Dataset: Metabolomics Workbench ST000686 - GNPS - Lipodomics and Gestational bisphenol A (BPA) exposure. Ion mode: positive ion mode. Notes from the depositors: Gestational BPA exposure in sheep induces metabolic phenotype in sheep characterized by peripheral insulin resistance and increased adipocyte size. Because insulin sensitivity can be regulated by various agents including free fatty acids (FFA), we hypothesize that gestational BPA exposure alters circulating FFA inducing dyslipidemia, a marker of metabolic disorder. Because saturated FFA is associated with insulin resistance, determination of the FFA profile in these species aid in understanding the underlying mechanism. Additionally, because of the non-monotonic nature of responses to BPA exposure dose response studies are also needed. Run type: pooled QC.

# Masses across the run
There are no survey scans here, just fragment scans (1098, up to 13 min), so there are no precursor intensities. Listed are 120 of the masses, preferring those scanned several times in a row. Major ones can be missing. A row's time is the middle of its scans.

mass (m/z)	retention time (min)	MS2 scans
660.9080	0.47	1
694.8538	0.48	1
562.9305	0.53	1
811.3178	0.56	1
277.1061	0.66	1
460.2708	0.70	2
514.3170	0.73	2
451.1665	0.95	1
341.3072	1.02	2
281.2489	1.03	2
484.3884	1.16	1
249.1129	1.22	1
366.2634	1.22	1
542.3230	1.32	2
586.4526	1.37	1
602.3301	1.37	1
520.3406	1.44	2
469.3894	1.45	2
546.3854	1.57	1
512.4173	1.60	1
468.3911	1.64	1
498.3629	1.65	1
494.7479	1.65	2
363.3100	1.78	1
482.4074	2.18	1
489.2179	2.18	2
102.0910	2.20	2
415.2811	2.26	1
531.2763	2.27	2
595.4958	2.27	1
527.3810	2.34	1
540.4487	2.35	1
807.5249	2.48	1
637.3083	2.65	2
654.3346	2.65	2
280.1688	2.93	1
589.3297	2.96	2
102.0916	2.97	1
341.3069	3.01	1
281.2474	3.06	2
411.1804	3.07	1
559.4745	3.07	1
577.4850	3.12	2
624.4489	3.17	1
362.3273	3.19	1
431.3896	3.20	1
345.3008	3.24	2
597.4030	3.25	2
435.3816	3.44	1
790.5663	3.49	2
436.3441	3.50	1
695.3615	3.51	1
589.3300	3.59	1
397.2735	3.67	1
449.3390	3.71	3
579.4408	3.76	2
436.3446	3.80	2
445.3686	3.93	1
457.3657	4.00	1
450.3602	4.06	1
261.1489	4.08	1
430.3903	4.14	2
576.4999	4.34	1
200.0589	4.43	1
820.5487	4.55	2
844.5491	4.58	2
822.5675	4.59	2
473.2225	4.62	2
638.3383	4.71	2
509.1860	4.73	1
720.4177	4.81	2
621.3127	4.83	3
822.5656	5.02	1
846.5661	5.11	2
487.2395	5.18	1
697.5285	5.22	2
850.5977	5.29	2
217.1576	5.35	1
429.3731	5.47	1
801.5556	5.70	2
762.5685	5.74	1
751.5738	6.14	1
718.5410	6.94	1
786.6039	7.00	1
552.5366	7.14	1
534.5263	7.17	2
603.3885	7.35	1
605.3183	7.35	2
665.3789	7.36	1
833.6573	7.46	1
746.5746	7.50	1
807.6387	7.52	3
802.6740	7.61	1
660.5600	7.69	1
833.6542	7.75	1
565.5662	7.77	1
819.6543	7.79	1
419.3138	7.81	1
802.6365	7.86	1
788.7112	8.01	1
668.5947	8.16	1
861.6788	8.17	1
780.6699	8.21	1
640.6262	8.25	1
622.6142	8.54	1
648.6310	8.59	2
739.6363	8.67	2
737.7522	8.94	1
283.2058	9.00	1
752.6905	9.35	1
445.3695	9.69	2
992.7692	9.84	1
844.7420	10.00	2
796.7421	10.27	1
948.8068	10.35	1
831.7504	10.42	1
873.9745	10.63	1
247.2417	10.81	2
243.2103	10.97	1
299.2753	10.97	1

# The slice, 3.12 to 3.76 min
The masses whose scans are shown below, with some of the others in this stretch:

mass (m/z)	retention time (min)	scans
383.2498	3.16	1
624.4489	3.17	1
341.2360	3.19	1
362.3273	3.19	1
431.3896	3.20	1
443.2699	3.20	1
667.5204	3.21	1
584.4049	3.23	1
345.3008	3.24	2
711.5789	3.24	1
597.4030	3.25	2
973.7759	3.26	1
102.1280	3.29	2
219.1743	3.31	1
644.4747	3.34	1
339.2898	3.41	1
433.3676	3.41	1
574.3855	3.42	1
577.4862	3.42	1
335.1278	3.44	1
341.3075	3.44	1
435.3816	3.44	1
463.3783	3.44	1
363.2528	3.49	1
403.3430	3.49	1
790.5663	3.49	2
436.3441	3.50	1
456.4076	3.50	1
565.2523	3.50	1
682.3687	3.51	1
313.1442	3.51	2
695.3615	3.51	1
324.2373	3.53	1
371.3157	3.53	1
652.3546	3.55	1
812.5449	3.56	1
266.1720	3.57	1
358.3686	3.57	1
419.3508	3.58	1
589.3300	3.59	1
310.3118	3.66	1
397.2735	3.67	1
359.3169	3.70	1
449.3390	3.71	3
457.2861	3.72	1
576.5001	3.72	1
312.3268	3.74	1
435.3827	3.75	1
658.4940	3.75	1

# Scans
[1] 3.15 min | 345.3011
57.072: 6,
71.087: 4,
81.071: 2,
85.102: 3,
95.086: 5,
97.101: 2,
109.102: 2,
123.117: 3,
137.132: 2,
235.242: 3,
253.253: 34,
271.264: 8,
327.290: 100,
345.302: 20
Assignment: The ion is C20H41O4+. Estimated probability 1.00. Class: Glycerolipids.

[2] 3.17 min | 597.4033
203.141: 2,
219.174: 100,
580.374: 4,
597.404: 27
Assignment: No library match. Formula candidates: C34H53N4O5+ 0.29.

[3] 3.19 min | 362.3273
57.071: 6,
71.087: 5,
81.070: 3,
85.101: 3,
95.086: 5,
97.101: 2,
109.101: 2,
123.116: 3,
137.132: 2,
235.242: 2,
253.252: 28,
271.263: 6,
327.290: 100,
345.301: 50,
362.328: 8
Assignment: Likely the lipid MG 17:0 (C20H40O4, [M+NH4]+). Estimated probability 0.83.

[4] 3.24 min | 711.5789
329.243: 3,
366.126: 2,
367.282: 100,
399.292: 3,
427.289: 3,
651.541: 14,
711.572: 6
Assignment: Comes out with scan 3, and together they fit one molecule, C20H40O4, as [M+NH4]+ there and [2M+Na]+ here. Likely the lipid MG 17:0 (C20H40O4, [2M+Na]+). This ion alone may not settle the call. Estimated probability 0.76.

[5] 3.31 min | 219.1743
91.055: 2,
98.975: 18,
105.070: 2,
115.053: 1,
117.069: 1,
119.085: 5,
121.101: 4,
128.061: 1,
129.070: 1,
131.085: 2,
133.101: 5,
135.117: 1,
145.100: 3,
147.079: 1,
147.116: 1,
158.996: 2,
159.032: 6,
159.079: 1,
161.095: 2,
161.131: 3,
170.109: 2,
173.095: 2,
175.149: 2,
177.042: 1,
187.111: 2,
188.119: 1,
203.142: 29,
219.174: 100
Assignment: The ion is C15H23O+. Estimated probability 1.00.

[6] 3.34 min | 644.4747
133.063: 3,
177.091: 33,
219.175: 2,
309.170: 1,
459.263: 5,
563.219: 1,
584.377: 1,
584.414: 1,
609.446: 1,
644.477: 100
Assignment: The ion is C35H66NO9+. Estimated probability 0.96.

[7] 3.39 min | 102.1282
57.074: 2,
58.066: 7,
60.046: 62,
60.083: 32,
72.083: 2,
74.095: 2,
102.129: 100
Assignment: Best ion formula, uncertain: C6H16N+.

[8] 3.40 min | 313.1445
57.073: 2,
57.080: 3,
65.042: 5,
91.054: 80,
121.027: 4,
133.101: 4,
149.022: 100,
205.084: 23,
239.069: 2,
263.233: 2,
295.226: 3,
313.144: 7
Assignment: Likely Benzyl butyl phthalate, CCCCOC(=O)c1ccccc1C(=O)OCc1ccccc1 or a close isomer (C19H20O4, [M+H]+). Estimated probability 0.90. Class: Benzene and substituted derivatives.

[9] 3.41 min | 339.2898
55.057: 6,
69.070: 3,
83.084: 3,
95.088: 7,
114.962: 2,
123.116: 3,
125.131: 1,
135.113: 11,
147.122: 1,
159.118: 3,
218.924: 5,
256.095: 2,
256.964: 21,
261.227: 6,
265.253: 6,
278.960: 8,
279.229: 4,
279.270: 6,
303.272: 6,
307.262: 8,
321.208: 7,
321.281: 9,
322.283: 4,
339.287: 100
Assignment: Best ion formula, uncertain: C21H39O3+.

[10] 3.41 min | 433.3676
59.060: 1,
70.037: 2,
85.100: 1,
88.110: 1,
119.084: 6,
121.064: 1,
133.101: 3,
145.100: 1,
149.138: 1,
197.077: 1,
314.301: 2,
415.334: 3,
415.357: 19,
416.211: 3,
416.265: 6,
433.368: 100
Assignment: Best ion formula, uncertain: C28H49O3+. Estimated probability 0.56.
Chance of each structure for C28H48O3 [M+H]+: 6% 2-[(E)-4-oxotricos-2-enyl]-2,3-dihydropyran-6-one, CCCCCCCCCCCCCCCCCCCC(=O)C=CCC1CC=CC(=O)O1; 4% CC(C)CCCC(C)C1CCC2(O)C1(C)CCC1(O)C3(C)CCC(C)CC3=CCC12O; 4% CC(C)C(C)CCC(C)C1(O)CCC2C3CC4OC45CC(O)CCC5(C)C3CCC21C; 86% none of these

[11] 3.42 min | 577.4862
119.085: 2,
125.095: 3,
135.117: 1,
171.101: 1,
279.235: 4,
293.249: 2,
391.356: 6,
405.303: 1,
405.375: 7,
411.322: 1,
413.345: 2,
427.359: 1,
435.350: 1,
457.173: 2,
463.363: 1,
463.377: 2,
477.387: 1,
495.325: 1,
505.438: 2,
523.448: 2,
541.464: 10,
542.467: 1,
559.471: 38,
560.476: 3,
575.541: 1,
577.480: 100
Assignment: Best ion formula, uncertain: C36H65O5+. Estimated probability 0.56.

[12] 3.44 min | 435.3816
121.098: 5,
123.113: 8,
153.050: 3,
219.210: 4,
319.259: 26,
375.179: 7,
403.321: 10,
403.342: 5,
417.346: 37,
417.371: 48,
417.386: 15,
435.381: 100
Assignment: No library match. Formula candidates: C23H51N2O5+ 0.31. Neutral losses: H2O to 417.371.

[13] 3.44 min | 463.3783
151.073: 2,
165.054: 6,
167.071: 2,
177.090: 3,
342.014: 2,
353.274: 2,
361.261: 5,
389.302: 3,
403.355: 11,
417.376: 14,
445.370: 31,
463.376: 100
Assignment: Ion C29H51O4+, likely [M+H]+ of C29H50O4; structure open. Estimated probability 0.81.
Chance of each structure for C29H50O4 [M+H]+: 12% CC1=C(C)C(=O)C2(CCC(C)(O)CCCC(C)CCCC(C)CCCC(C)C)OC2(C)C1=O; 11% Alpha-Tocospiro A, CC(=O)C1(O)C(C)=C(C)C(=O)C12CCC(C)(CCCC(C)CCCC(C)CCCC(C)C)O2; 11% CC1=C(CCC(C)(O)CCCC(C)CCCC(C)CCCC(C)C)C(=O)C2(C)OC2(C)C1=O; 5% CC(=O)C12OC(C)(CCCC(C)CCCC(C)CCCC(C)C)CCC1(O)C(=O)C(C)=C2C; 3% CC1=C2CCC(C)(CCCC(C)CCCC(C)CCCC(C)C)OC23OC3(C)C(C)(O)C1=O; 58% none of these

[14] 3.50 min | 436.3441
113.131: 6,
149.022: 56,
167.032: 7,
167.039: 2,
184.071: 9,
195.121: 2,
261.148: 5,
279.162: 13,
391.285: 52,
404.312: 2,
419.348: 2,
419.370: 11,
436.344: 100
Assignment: Ion C26H46NO4+, likely [M+NH4]+ of C26H42O4; structure open. Estimated probability 0.93. Class: Benzene and substituted derivatives.

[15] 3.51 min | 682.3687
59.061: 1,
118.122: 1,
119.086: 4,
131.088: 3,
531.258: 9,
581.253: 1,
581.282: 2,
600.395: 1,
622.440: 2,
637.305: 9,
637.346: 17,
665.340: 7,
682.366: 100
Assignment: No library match. Formula candidates: C33H56N5O6S2+ 0.14. Neutral losses: NH3 to 665.340, CH3NO to 637.346, C2H7N to 637.305. Fragments with one fitting formula: 119.086 C9H11+, 118.122 C6H16NO+, 59.061 C2H7N2+.

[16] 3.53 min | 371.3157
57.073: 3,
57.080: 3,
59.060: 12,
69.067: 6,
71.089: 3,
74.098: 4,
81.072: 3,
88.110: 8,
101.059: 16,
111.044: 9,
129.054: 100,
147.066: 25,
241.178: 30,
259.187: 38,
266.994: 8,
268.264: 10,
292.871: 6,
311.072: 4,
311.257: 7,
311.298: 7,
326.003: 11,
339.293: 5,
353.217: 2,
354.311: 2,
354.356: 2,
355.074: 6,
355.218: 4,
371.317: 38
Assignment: The ion is C22H43O4+. This scan alone may not settle the call. Estimated probability 0.92.

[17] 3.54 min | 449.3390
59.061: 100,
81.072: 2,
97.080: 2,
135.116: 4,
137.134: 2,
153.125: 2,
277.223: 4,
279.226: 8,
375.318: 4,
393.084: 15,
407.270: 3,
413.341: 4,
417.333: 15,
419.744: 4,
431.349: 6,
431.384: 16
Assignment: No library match. Formula candidates: C26H45N2O4+ 0.16. Fragments with one fitting formula: 59.061 C2H7N2+.

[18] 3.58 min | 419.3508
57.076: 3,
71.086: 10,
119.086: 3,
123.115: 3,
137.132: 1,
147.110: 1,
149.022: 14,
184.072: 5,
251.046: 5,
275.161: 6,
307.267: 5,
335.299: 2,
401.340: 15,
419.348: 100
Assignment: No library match. Formula candidates: C25H48NaO3+ 0.14. Neutral losses: H2O to 401.340. Fragments with one fitting formula: 137.132 C10H17+, 119.086 C9H11+, 71.086 C5H11+.

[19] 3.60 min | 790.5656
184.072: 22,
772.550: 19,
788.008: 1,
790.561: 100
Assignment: Best ion formula, uncertain: C42H81NO10P+. Estimated probability 0.76. Class: Glycerophospholipids.

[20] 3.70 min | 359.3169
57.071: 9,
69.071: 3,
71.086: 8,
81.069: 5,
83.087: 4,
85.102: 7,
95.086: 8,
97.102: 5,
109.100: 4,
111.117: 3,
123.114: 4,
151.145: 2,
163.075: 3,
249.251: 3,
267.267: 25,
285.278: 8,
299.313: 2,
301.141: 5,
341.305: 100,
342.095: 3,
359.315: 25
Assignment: Tentative: MG 18:0 (C21H42O4, [M+H]+). The spectrum gives chain length, not branching or attachment site. Compound class: monoacylglycerol.

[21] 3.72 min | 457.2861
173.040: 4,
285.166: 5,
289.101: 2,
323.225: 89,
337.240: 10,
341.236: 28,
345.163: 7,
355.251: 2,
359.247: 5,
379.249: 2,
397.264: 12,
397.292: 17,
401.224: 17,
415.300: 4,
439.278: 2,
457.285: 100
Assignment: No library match. Formula: undetermined. Neutral losses: C4H8 to 401.224, C2H4O2 to 397.264.

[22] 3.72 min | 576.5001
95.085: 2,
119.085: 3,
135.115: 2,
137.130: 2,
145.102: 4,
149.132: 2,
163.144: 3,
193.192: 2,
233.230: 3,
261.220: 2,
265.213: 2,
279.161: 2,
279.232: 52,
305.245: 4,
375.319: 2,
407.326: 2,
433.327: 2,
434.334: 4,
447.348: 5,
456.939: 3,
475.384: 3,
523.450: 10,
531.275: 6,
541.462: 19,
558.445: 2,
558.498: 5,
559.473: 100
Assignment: Ion C36H66NO4+, likely [M+NH4]+ of C36H62O4; structure open. Estimated probability 0.95.

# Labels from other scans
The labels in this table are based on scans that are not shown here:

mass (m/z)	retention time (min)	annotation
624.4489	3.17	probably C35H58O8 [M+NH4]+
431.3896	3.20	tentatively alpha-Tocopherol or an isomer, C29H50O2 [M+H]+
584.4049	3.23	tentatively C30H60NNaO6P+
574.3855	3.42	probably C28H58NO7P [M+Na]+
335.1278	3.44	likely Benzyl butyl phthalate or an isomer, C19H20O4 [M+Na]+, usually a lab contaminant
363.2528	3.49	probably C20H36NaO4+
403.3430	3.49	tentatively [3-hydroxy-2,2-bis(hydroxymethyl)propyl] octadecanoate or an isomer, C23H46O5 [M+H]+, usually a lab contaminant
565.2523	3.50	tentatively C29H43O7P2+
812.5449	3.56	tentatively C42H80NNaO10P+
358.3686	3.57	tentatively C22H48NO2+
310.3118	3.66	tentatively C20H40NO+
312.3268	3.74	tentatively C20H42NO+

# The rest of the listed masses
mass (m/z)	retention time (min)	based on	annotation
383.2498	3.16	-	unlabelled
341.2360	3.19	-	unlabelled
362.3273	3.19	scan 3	likely MG 17:0, C20H40O4 [M+NH4]+
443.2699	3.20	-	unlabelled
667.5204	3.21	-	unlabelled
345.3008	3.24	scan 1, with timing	probably [M+H]+ of the molecule that gives 362.3273 (likely MG 17:0)
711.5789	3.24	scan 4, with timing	probably [2M+Na]+ of the molecule that gives 362.3273 (likely MG 17:0)
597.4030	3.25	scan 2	unlabelled
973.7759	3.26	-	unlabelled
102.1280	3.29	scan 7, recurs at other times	tentatively C6H16N+ (perhaps background, or a peak's tail)
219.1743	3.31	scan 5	C15H23O+
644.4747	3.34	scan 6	C35H66NO9+
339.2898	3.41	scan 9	tentatively C21H39O3+
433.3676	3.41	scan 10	tentatively C28H49O3+
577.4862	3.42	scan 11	tentatively C36H65O5+
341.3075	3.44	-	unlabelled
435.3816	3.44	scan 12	unlabelled
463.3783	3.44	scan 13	probably C29H50O4 [M+H]+
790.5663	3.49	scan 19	tentatively C42H81NO10P+
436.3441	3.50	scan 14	probably C26H42O4 [M+NH4]+
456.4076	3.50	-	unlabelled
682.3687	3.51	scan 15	unlabelled
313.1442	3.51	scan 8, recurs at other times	likely Benzyl butyl phthalate or an isomer, C19H20O4 [M+H]+, usually a lab contaminant (perhaps background, or a peak's tail)
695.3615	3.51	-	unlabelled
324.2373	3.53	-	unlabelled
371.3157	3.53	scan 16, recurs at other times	probably C22H43O4+ (perhaps background, or a peak's tail)
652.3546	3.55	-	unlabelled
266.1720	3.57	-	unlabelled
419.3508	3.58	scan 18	unlabelled
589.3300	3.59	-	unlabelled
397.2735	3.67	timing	probably [M+K]+ of the molecule that gives 359.3169 (tentatively MG 18:0 or an isomer)
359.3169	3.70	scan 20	tentatively MG 18:0 or an isomer, C21H42O4 [M+H]+
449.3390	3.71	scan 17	unlabelled
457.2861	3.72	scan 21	unlabelled
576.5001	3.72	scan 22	probably C36H62O4 [M+NH4]+
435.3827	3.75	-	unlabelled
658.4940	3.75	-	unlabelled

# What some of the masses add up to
- At 3.19 min, 3 masses probably come from one molecule, likely MG 17:0 (C20H40O4): 362.3273 [M+NH4]+, 345.3008 [M+H]+ and 711.5789 [2M+Na]+.
- At 3.70 min, 2 masses probably come from one molecule, tentatively MG 18:0 or an isomer (C21H42O4): 359.3169 [M+H]+ and 397.2735 [M+K]+.